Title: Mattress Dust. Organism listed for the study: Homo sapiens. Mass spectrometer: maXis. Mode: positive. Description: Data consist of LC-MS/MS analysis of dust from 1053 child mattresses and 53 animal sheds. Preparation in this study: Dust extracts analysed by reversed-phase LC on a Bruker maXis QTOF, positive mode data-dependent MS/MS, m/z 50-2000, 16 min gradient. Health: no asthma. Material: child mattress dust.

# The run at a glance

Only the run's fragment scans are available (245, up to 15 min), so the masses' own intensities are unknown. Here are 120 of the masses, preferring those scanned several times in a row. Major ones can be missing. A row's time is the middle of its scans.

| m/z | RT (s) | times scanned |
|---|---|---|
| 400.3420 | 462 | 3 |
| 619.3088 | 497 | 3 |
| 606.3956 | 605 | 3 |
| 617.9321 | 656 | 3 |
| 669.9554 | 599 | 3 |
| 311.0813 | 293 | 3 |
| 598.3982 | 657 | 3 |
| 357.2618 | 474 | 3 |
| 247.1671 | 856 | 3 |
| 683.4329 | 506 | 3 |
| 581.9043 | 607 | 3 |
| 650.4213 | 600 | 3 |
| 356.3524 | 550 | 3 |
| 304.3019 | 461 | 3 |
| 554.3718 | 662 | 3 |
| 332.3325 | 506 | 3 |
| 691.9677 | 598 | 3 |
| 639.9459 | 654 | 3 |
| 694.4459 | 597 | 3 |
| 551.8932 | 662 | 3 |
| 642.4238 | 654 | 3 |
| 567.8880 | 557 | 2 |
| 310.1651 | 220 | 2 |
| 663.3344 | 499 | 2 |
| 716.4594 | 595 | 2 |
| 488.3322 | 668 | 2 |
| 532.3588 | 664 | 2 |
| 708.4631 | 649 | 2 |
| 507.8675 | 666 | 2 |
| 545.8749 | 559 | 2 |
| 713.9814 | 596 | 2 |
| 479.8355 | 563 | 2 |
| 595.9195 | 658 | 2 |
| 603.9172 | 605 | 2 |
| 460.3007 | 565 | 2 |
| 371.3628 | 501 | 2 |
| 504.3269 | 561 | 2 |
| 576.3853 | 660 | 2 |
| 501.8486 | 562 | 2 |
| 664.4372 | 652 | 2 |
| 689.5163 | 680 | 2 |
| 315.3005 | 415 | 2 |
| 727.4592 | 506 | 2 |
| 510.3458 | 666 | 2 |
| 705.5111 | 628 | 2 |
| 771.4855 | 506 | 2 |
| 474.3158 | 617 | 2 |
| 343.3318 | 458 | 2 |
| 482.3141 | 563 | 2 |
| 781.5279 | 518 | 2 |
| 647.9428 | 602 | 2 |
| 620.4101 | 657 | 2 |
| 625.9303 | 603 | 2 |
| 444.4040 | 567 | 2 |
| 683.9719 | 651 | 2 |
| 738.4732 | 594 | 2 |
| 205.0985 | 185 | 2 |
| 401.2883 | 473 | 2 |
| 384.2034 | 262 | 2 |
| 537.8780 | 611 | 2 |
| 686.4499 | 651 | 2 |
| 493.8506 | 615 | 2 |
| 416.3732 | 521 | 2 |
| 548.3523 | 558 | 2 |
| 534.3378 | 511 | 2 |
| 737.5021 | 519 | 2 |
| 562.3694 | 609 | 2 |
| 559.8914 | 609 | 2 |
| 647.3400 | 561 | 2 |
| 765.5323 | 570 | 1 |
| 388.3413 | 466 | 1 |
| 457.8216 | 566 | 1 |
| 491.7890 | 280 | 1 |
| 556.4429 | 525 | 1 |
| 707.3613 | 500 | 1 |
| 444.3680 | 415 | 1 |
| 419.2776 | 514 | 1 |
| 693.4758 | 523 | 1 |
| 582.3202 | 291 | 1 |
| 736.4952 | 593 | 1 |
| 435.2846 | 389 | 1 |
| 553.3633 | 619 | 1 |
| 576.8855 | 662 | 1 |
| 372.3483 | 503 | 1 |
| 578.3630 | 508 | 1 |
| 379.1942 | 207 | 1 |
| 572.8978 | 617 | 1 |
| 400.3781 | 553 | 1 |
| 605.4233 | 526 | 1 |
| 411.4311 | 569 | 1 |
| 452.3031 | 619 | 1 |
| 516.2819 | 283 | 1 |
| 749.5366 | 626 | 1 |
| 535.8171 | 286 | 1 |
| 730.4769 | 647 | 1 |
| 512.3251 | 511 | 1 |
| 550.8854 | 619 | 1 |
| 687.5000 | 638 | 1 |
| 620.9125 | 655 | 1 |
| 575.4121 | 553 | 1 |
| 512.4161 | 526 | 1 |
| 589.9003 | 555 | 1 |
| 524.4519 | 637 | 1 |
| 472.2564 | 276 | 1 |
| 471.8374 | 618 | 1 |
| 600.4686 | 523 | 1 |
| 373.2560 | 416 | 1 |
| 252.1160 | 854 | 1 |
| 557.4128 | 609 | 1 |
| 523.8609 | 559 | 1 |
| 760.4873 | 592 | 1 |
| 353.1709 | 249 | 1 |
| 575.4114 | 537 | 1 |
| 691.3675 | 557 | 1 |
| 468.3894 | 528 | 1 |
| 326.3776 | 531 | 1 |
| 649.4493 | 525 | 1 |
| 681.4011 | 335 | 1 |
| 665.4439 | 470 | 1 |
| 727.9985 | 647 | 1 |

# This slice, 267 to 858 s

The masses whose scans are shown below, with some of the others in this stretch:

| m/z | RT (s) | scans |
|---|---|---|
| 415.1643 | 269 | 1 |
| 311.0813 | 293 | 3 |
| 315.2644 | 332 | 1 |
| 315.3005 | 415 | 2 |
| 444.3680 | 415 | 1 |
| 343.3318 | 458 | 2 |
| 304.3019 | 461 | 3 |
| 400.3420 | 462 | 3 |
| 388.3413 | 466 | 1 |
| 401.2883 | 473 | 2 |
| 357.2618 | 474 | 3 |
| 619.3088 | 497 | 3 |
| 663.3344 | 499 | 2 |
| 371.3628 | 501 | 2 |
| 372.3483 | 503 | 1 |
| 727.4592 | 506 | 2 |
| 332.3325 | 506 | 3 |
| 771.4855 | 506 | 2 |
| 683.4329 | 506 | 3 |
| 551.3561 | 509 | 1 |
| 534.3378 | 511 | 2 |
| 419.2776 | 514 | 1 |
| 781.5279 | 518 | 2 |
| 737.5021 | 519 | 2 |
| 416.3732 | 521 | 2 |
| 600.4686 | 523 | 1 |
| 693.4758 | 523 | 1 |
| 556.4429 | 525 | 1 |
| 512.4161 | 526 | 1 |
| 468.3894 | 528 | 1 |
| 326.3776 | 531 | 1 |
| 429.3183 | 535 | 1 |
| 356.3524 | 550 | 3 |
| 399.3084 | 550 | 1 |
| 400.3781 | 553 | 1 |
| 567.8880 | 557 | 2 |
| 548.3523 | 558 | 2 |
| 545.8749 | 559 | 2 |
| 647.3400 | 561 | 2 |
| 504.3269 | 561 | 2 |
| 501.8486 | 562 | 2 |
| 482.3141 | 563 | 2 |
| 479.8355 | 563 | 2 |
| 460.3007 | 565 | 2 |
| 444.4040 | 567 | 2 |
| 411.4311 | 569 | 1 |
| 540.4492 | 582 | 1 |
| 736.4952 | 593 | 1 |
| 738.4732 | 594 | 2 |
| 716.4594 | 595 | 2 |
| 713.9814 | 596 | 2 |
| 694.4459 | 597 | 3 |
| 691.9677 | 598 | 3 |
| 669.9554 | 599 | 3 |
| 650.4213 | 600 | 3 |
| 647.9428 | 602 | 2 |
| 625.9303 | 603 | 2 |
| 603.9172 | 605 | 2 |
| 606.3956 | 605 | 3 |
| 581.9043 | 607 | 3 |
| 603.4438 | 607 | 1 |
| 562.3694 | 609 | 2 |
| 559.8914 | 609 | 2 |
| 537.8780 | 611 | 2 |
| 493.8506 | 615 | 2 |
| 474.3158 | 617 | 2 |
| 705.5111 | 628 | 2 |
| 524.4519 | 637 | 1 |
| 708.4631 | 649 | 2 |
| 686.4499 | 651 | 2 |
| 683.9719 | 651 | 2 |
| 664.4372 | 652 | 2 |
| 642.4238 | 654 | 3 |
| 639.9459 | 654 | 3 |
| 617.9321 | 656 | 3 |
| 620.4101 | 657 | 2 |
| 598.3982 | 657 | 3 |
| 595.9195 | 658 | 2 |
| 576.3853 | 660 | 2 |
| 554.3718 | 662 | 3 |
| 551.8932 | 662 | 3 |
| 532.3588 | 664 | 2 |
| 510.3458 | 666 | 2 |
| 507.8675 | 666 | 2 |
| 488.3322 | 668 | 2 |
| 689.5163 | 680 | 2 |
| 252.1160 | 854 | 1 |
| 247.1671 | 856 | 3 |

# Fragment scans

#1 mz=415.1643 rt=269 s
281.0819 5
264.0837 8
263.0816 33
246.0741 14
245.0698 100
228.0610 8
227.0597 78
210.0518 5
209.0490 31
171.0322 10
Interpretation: Tentative formulas, best first: C17H27N4O6S+, score 0.10.

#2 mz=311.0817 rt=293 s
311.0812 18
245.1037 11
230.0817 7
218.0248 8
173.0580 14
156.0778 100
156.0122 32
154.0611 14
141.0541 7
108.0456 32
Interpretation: Likely Sulfadimethoxine, COc1cc(NS(=O)(=O)c2ccc(N)cc2)nc(OC)n1 (C12H14N4O4S, [M+H]+). Confidence 0.78. Class: Benzene and substituted derivatives.
Structure candidates for C12H14N4O4S [M+H]+, most likely first: Sulfadimethoxine, COc1cc(NS(=O)(=O)c2ccc(N)cc2)nc(OC)n1 0.78 | sulphamoprine, COc1cc(OC)nc(NS(=O)(=O)c2ccc(N)cc2)n1 0.09 | Sulfadoxine, COc1ncnc(NS(=O)(=O)c2ccc(N)cc2)c1OC 0.05 | other 0.08
Assigned peaks: m/z 108.0456 C6H6NO+ | m/z 141.0541 C7H9O3+ loss of C5H6N4OS | m/z 154.0611 C6H8N3O2+ loss of C6H7NO2S | m/z 156.0122 C6H6NO2S+ loss of C6H9N3O2 | m/z 156.0778 C6H10N3O2+ loss of C6H5NO2S | m/z 245.1037 C12H13N4O2+ loss of H2O2S | m/z 311.0812 C12H15N4O4S+ (precursor)

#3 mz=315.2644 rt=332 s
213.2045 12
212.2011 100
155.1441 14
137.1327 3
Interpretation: Tentatively 2-[3-(decanoylamino)propyl-dimethylazaniumyl]acetate, CCCCCCCCCC(=O)NCCC[N+](C)(C)CC(=O)[O-] (C17H34N2O3, [M+H]+). Confidence 0.54.
Structure candidates for C17H34N2O3 [M+H]+, most likely first: 2-[3-(decanoylamino)propyl-dimethylazaniumyl]acetate, CCCCCCCCCC(=O)NCCC[N+](C)(C)CC(=O)[O-] 0.54 | other 0.46
Assigned peaks: m/z 155.1441 C10H19O+ loss of C7H16N2O2 | m/z 212.2011 C13H26NO+ loss of C4H9NO2

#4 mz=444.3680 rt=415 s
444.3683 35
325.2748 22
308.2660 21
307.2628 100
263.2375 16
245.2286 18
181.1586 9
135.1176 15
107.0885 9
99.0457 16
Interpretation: Small ions: 135.1176 C10H15+, 99.0457 C5H7O2+.

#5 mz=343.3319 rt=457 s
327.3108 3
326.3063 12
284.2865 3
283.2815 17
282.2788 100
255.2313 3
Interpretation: Ion C20H43N2O2+, likely [M+H]+ of C20H42N2O2; structure open. Confidence 0.99.
Assigned peaks: m/z 282.2788 C18H36NO+ loss of C2H7NO | m/z 326.3063 C20H40NO2+ loss of NH3

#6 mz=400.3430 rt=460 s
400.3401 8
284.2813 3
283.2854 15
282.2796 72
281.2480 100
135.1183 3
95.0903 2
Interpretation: Ion formula C23H46NO4+; adduct and structure open. A better scan would help confirm this. Confidence 0.96.
Assigned peaks: m/z 281.2480 C18H33O2+ loss of C5H13NO2 | m/z 282.2796 C18H36NO+ loss of C5H10O3 | m/z 400.3401 C23H46NO4+ (precursor)

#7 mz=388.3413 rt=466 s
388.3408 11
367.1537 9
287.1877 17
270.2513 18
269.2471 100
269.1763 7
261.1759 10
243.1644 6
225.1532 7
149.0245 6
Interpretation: Tentative composition C22H46NO4+. A better scan would help confirm this. Confidence 0.72.
Assigned peaks: m/z 269.2471 C17H33O2+ loss of C5H13NO2 | m/z 388.3408 C22H46NO4+ (precursor)

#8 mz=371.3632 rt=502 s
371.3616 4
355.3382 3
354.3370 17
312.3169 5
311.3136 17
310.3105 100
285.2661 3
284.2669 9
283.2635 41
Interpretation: Ion C22H47N2O2+, likely [M+H]+ of C22H46N2O2; structure open. Confidence 0.99.
Assigned peaks: m/z 283.2635 C18H35O2+ loss of C4H12N2 | m/z 310.3105 C20H40NO+ loss of C2H7NO | m/z 354.3370 C22H44NO2+ loss of NH3 | m/z 371.3616 C22H47N2O2+ (precursor)

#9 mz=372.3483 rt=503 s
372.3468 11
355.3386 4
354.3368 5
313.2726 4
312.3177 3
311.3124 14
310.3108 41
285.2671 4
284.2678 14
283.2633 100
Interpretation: Ion C22H46NO3+, likely [M+H]+ of C22H45NO3; structure open. Confidence 0.82.
Structure candidates for C22H46NO3 [M]+, most likely first: 2-hexadecanoyloxyethyl-(2-hydroxyethyl)-dimethylazanium, CCCCCCCCCCCCCCCC(=O)OCC[N+](C)(C)CCO 0.11 | other 0.89
Assigned peaks: m/z 283.2633 C18H35O2+ loss of C4H11NO | m/z 310.3108 C20H40NO+ loss of C2H6O2 | m/z 354.3368 C22H44NO2+ loss of H2O | m/z 372.3468 C22H46NO3+ (precursor)

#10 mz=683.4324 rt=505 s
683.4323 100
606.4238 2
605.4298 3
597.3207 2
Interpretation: Tentative composition C37H63O11+. A better scan would help confirm this.

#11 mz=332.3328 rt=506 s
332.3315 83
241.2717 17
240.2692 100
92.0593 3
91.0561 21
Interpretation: [M]+ of C23H42N; a weak lead is dodecyl-[(4-ethylphenyl)methyl]-dimethylazanium, CCCCCCCCCCCC[N+](C)(C)Cc1ccc(CC)cc1 or something close to it. A better scan would help confirm this. Confidence 0.54.
Assigned peaks: m/z 240.2692 C16H34N+ loss of C7H8 | m/z 332.3315 C23H42N+ (precursor)

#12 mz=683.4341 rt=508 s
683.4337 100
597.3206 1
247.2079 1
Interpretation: Likely Dereplicator Identification - 26-deoxylaidlomycin, CCC(=O)OC(C(C)C(=O)O)C(C)C1OC2(CCC(C)(C3CCC(C)(C4OC(C5OC(C)(O)C(C)CC5C)CC4C)O3)O2)CC(O)C1C (C37H62O11, [M+H]+). A better scan would help confirm this. Confidence 0.74.
Structure candidates for C37H62O11 [M+H]+, most likely first: Dereplicator Identification - 26-deoxylaidlomycin, CCC(=O)OC(C(C)C(=O)O)C(C)C1OC2(CCC(C)(C3CCC(C)(C4OC(C5OC(C)(O)C(C)CC5C)CC4C)O3)O2)CC(O)C1C 0.74 | other 0.26
Assigned peaks: m/z 247.2079 C17H27O+ | m/z 597.3206 C31H49O11+ loss of C6H14 | m/z 683.4337 C37H63O11+ (precursor)

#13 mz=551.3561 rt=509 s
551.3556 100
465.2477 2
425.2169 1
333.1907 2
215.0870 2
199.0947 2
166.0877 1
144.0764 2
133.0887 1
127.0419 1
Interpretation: Tentative composition C31H51O8+. A better scan would help confirm this. Confidence 0.79.
Assigned peaks: m/z 199.0947 C10H15O4+ | m/z 215.0870 C17H11+ | m/z 333.1907 C16H29O7+ | m/z 425.2169 C22H33O8+ loss of C9H18 | m/z 465.2477 C25H37O8+ loss of C6H14 | m/z 551.3556 C31H51O8+ (precursor)

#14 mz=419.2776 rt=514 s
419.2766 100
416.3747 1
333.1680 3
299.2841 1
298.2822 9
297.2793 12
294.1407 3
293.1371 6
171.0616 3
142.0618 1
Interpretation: Tentative composition C23H40NaO5+. This ion alone may not settle the call. Confidence 0.73.
Assigned peaks: m/z 171.0616 C6H12NaO4+ | m/z 293.1371 C14H22NaO5+ loss of C9H18 | m/z 297.2793 C19H37O2+ loss of C4H3NaO3 | m/z 333.1680 C17H26NaO5+ loss of C6H14 | m/z 419.2766 C23H40NaO5+ (precursor)

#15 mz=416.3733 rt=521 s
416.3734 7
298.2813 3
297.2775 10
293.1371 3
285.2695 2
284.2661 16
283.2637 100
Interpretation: Tentative composition C24H50NO4+. Confidence 0.71.
Assigned peaks: m/z 283.2637 C18H35O2+ loss of C6H15NO2 | m/z 297.2775 C19H37O2+ loss of C5H13NO2 | m/z 416.3734 C24H50NO4+ (precursor)

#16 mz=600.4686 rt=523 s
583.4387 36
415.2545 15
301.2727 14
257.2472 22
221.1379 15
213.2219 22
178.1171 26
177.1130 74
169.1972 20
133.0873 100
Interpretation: [M+NH4]+ of C30H62O10; a weak lead is Polidocanol, CCCCCCCCCCCCOCCOCCOCCOCCOCCOCCOCCOCCOCCO or something close to it. Confidence 0.58. Class: Organooxygen compounds.
Assigned peaks: m/z 213.2219 C14H29O+ | m/z 221.1379 C10H21O5+ | m/z 257.2472 C16H33O2+ | m/z 301.2727 C18H37O3+ | m/z 415.2545 C18H39O10+ loss of C12H27N | m/z 583.4387 C30H63O10+ loss of NH3

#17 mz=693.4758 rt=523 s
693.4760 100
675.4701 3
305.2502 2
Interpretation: [M+Na]+ of C34H70O12; a weak lead is CCCCCCCCCCCCOCCOCCOCCOCCOCCOCCOCCOCCOCCOCCOCCO or something close to it. Confidence 0.59. Class: Organooxygen compounds. This ion alone may not settle the call.
Assigned peaks: m/z 305.2502 C20H33O2+ | m/z 675.4701 C34H68NaO11+ loss of H2O | m/z 693.4760 C34H70NaO12+ (precursor)

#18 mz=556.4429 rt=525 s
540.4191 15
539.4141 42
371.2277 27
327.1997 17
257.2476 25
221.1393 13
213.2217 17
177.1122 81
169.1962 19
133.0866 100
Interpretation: [M+NH4]+ of C28H58O9; a weak lead is Octaethylene glycol monododecyl ether, CCCCCCCCCCCCOCCOCCOCCOCCOCCOCCOCCOCCO or something close to it. Confidence 0.60. Class: Organooxygen compounds.
Assigned peaks: m/z 169.1962 C12H25+ | m/z 213.2217 C14H29O+ | m/z 221.1393 C10H21O5+ | m/z 257.2476 C16H33O2+ | m/z 327.1997 C14H31O8+ | m/z 371.2277 C16H35O9+ loss of C12H27N | m/z 539.4141 C28H59O9+ loss of NH3

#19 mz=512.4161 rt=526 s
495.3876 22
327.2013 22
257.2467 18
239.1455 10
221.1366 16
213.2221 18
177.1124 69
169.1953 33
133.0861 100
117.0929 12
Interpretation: [M+NH4]+ of C26H54O8; a weak lead is Dodecylheptaglycol, CCCCCCCCCCCCOCCOCCOCCOCCOCCOCCOCCO or something close to it. Confidence 0.64. Class: Organooxygen compounds.
Assigned peaks: m/z 169.1953 C12H25+ | m/z 213.2221 C14H29O+ | m/z 221.1366 C10H21O5+ | m/z 257.2467 C16H33O2+ | m/z 327.2013 C14H31O8+ loss of C12H27N | m/z 495.3876 C26H55O8+ loss of NH3

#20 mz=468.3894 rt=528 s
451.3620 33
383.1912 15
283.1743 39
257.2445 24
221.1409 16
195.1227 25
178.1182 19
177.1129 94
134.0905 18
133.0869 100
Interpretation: [M+NH4]+ of C24H50O7; a weak lead is Hexaethylene glycol monododecyl ether, CCCCCCCCCCCCOCCOCCOCCOCCOCCOCCO or something close to it. Confidence 0.53. Class: Organooxygen compounds.
Assigned peaks: m/z 195.1227 C8H19O5+ | m/z 257.2445 C16H33O2+ | m/z 283.1743 C12H27O7+ loss of C12H27N | m/z 451.3620 C24H51O7+ loss of NH3

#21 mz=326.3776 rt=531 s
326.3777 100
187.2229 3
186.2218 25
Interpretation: Didecyl-dimethylammonium, CCCCCCCCCC[N+](C)(C)CCCCCCCCCC or a close isomer (C22H48N, [M]+). Confidence 0.96. Class: Organonitrogen compounds.
Assigned peaks: m/z 186.2218 C12H28N+ loss of C10H20 | m/z 326.3777 C22H48N+ (precursor)

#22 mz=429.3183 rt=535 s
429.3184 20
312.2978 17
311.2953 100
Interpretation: [M+Na]+ of C22H46O6; a weak lead is Laureth-5, CCCCCCCCCCCCOCCOCCOCCOCCOCCO or something close to it. Confidence 0.56. Class: Organooxygen compounds. This ion alone may not settle the call.
Assigned peaks: m/z 311.2953 C20H39O2+ | m/z 429.3184 C22H46NaO6+ (precursor)

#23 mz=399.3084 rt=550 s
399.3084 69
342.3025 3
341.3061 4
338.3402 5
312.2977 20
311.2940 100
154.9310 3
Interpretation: [M+Na]+ of C21H44O5; a weak lead is 2-[2-[2-(2-tridecan-7-yloxyethoxy)ethoxy]ethoxy]ethanol, CCCCCCC(CCCCCC)OCCOCCOCCOCCO or something close to it. Confidence 0.52. Class: Organooxygen compounds. This ion alone may not settle the call.
Assigned peaks: m/z 311.2940 C20H39O2+ | m/z 341.3061 C21H41O3+ | m/z 399.3084 C21H44NaO5+ (precursor)

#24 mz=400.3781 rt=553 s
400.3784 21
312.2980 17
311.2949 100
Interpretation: [M]+ of C24H50NO3; a weak lead is 2-hydroxyethyl-dimethyl-(2-octadecanoyloxyethyl)azanium, CCCCCCCCCCCCCCCCCC(=O)OCC[N+](C)(C)CCO or something close to it. Confidence 0.59.
Assigned peaks: m/z 311.2949 C20H39O2+ loss of C4H11NO | m/z 400.3784 C24H50NO3+ (precursor)

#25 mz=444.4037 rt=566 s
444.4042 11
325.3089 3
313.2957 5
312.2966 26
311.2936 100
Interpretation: Tentative composition C26H54NO4+. Confidence 0.68.
Structure candidates for C26H54NO4 [M]+, most likely first: CCCCCCCCCCCCCCCCCC(=O)OCC[N+](C)(C)CCOCCO (in silico) 0.11 | other 0.89
Assigned peaks: m/z 311.2936 C20H39O2+ loss of C6H15NO2 | m/z 444.4042 C26H54NO4+ (precursor)

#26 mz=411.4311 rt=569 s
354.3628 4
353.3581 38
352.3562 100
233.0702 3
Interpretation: Ion C26H55N2O+, likely [M]+ of C26H55N2O; structure open. Confidence 0.86. Class: Fatty Acyls.
Structure candidates for C26H55N2O [M]+, most likely first: 3-(icosanoylamino)propyl-trimethylazanium, CCCCCCCCCCCCCCCCCCCC(=O)NCCC[N+](C)(C)C 0.46 | other 0.54
Assigned peaks: m/z 352.3562 C23H46NO+ loss of C3H9N

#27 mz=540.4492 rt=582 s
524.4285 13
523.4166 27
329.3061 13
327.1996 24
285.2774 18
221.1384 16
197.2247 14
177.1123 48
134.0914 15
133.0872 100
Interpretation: Ion C28H62NO8+, likely [M+NH4]+ of C28H58O8; structure open. Confidence 0.81. Class: Organooxygen compounds. A better scan would help confirm this.
Structure candidates for C28H58O8 [M+NH4]+, most likely first: CCCCCCCCCCCCCCOCCOCCOCCOCCOCCOCCOCCO 0.36 | other 0.64
Assigned peaks: m/z 197.2247 C14H29+ | m/z 285.2774 C18H37O2+ | m/z 327.1996 C14H31O8+ | m/z 523.4166 C28H59O8+ loss of NH3

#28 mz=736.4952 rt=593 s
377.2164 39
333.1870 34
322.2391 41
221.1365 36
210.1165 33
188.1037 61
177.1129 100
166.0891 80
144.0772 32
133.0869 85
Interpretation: Tentative formulas, best first: C41H71NO8P+, score 0.08.

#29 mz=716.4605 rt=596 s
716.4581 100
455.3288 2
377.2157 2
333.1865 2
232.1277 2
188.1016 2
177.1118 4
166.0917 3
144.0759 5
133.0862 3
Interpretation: Tentative composition C34H70NO12S+. A better scan would help confirm this. Confidence 0.78.

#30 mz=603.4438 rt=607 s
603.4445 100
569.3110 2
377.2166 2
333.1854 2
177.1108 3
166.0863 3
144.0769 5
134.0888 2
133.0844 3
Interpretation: Ion C31H64NaO9+, likely [M+Na]+ of C31H64O9; structure open. Confidence 0.77.
Structure candidates for C31H64O9 [M+Na]+, most likely first: CCCCCCCCCCCCCCCOCCOCCOCCOCCOCCOCCOCCOCCO 0.28 | CCCCCCCCCCCCCOCCOCCOCCOCCOCCOCCOCCOCCOCC 0.16 | CCCCCCCCCCCCOCC(C)OCC(C)OCC(C)OCCOCCOCCOCCOCCO 0.04 | other 0.52
Assigned peaks: m/z 333.1854 C14H30NaO7+ | m/z 377.2166 C16H34NaO8+ | m/z 603.4445 C31H64NaO9+ (precursor)

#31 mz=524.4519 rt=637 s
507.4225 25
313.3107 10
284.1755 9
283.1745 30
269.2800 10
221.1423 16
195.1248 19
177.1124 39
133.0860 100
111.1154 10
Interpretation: [M+NH4]+ of C28H58O7; a weak lead is CCCCCCCCCCCCCCCCOCCOCCOCCOCCOCCOCCO or something close to it. Confidence 0.52. Class: Organooxygen compounds.
Structure candidates for C28H58O7 [M+NH4]+, most likely first: CCCCCCCCCCCCCCCCOCCOCCOCCOCCOCCOCCO 0.41 | other 0.59
Assigned peaks: m/z 111.1154 C8H15+ | m/z 283.1745 C12H27O7+ | m/z 507.4225 C28H59O7+ loss of NH3

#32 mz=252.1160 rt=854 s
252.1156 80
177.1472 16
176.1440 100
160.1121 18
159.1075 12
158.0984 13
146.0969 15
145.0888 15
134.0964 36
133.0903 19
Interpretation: Tentative formulas, best first: C12H18N3OS+, score 0.33.

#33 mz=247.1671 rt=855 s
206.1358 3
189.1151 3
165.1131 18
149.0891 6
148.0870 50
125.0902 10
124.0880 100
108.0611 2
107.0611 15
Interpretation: Tentative composition C12H19N6+. Confidence 0.74.
Assigned peaks: m/z 107.0611 C6H7N2+ loss of C6H12N4 | m/z 124.0880 C6H10N3+ loss of C6H9N3 | m/z 148.0870 C8H10N3+ loss of C4H9N3 | m/z 165.1131 C8H13N4+ loss of C4H6N2

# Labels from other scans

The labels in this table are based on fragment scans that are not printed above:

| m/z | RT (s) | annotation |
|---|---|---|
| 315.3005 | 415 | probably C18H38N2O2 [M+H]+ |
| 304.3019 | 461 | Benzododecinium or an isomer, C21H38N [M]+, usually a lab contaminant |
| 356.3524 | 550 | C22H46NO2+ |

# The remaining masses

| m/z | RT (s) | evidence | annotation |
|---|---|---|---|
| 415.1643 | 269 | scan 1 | unknown |
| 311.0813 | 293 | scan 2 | likely Sulfadimethoxine, C12H14N4O4S [M+H]+, often an added standard |
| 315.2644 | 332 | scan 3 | tentatively 2-[3-(decanoylamino)propyl-dimethylazaniumyl]acetate, C17H34N2O3 [M+H]+, usually a lab contaminant |
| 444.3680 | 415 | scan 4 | unknown |
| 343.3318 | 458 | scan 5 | probably C20H42N2O2 [M+H]+ |
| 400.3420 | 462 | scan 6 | probably C23H46NO4+ |
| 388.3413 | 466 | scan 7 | tentatively C22H46NO4+ |
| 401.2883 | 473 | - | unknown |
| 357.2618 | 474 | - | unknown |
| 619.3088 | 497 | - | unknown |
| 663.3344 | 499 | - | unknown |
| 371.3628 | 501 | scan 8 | probably C22H46N2O2 [M+H]+ |
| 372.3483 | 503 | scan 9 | probably C22H45NO3 [M+H]+ |
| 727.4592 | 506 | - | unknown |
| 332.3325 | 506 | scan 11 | tentatively dodecyl-[(4-ethylphenyl)methyl]-dimethylazanium or an isomer, C23H42N [M]+, usually a lab contaminant |
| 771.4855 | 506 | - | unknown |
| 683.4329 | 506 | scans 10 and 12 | likely Dereplicator Identification - 26-deoxylaidlomycin, C37H62O11 [M+H]+ |
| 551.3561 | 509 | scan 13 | tentatively C31H51O8+ |
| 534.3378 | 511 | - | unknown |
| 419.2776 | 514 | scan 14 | tentatively C23H40NaO5+ |
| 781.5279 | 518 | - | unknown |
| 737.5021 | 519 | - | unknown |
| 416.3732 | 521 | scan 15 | tentatively C24H50NO4+ |
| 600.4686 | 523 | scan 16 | tentatively Polidocanol or an isomer, C30H62O10 [M+NH4]+, usually a lab contaminant |
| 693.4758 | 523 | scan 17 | tentatively CCCCCCCCCCCCOCCOCCOCCOCCOCCOCCOCCOCCOCCOCCOCCO or an isomer, C34H70O12 [M+Na]+, usually a lab contaminant |
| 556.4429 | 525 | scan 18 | tentatively Octaethylene glycol monododecyl ether or an isomer, C28H58O9 [M+NH4]+, usually a lab contaminant |
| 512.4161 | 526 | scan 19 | tentatively Dodecylheptaglycol or an isomer, C26H54O8 [M+NH4]+, usually a lab contaminant |
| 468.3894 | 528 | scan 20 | tentatively Hexaethylene glycol monododecyl ether or an isomer, C24H50O7 [M+NH4]+, usually a lab contaminant |
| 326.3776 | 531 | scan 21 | Didecyl-dimethylammonium or an isomer, C22H48N [M]+, usually a lab contaminant |
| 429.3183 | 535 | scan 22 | tentatively Laureth-5 or an isomer, C22H46O6 [M+Na]+, usually a lab contaminant |
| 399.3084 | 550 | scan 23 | tentatively 2-[2-[2-(2-tridecan-7-yloxyethoxy)ethoxy]ethoxy]ethanol or an isomer, C21H44O5 [M+Na]+, usually a lab contaminant |
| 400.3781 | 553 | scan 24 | tentatively 2-hydroxyethyl-dimethyl-(2-octadecanoyloxyethyl)azanium or an isomer, C24H50NO3 [M]+, usually a lab contaminant |
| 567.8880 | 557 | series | likely an ethoxylated polymer, in a series with steps of C2H4O |
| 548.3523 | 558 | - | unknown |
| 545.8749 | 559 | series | likely an ethoxylated polymer, in a series with steps of C2H4O |
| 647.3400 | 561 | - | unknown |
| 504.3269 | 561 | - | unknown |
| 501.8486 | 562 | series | likely an ethoxylated polymer, in a series with steps of C2H4O |
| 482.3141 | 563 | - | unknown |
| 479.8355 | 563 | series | likely an ethoxylated polymer, in a series with steps of C2H4O |
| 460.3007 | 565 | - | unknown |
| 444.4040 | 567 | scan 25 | tentatively C26H54NO4+ |
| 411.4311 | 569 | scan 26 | probably C26H55N2O [M]+ |
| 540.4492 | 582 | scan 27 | probably C28H58O8 [M+NH4]+ |
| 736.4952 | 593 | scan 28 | unknown |
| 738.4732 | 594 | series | likely an ethoxylated polymer, in a series with steps of C2H4O |
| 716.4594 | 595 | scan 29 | tentatively C34H70NO12S+ |
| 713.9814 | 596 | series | likely an ethoxylated polymer, in a series with steps of C2H4O |
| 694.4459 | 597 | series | likely an ethoxylated polymer, in a series with steps of C2H4O |
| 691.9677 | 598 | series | likely an ethoxylated polymer, in a series with steps of C2H4O |
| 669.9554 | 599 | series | likely an ethoxylated polymer, in a series with steps of C2H4O |
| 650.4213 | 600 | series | likely an ethoxylated polymer, in a series with steps of C2H4O |
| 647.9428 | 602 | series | likely an ethoxylated polymer, in a series with steps of C2H4O |
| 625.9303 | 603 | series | likely an ethoxylated polymer, in a series with steps of C2H4O |
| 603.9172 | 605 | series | likely an ethoxylated polymer, in a series with steps of C2H4O |
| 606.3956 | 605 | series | likely an ethoxylated polymer, in a series with steps of C2H4O |
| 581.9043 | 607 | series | likely an ethoxylated polymer, in a series with steps of C2H4O |
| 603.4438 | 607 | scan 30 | probably C31H64O9 [M+Na]+ |
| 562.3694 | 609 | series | likely an ethoxylated polymer, in a series with steps of C2H4O |
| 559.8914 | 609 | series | likely an ethoxylated polymer, in a series with steps of C2H4O |
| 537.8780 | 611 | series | likely an ethoxylated polymer, in a series with steps of C2H4O |
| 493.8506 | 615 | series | likely an ethoxylated polymer, in a series with steps of C2H4O |
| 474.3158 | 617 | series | likely an ethoxylated polymer, in a series with steps of C2H4O |
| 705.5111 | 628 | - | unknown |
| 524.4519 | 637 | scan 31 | tentatively CCCCCCCCCCCCCCCCOCCOCCOCCOCCOCCOCCO or an isomer, C28H58O7 [M+NH4]+, usually a lab contaminant |
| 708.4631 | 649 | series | likely an ethoxylated polymer, in a series with steps of C2H4O |
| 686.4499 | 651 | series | likely an ethoxylated polymer, in a series with steps of C2H4O |
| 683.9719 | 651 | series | likely an ethoxylated polymer, in a series with steps of C2H4O |
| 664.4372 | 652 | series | likely an ethoxylated polymer, in a series with steps of C2H4O |
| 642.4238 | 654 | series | likely an ethoxylated polymer, in a series with steps of C2H4O |
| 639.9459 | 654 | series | likely an ethoxylated polymer, in a series with steps of C2H4O |
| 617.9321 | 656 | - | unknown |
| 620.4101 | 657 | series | likely an ethoxylated polymer, in a series with steps of C2H4O |
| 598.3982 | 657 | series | likely an ethoxylated polymer, in a series with steps of C2H4O |
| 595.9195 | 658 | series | likely an ethoxylated polymer, in a series with steps of C2H4O |
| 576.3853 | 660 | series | likely an ethoxylated polymer, in a series with steps of C2H4O |
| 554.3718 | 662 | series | likely an ethoxylated polymer, in a series with steps of C2H4O |
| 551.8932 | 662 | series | likely an ethoxylated polymer, in a series with steps of C2H4O |
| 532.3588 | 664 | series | likely an ethoxylated polymer, in a series with steps of C2H4O |
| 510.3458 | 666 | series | likely an ethoxylated polymer, in a series with steps of C2H4O |
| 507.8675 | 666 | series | likely an ethoxylated polymer, in a series with steps of C2H4O |
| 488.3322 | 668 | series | likely an ethoxylated polymer, in a series with steps of C2H4O |
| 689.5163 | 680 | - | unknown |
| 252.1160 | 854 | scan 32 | unknown |
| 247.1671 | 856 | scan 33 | tentatively C12H19N6+ |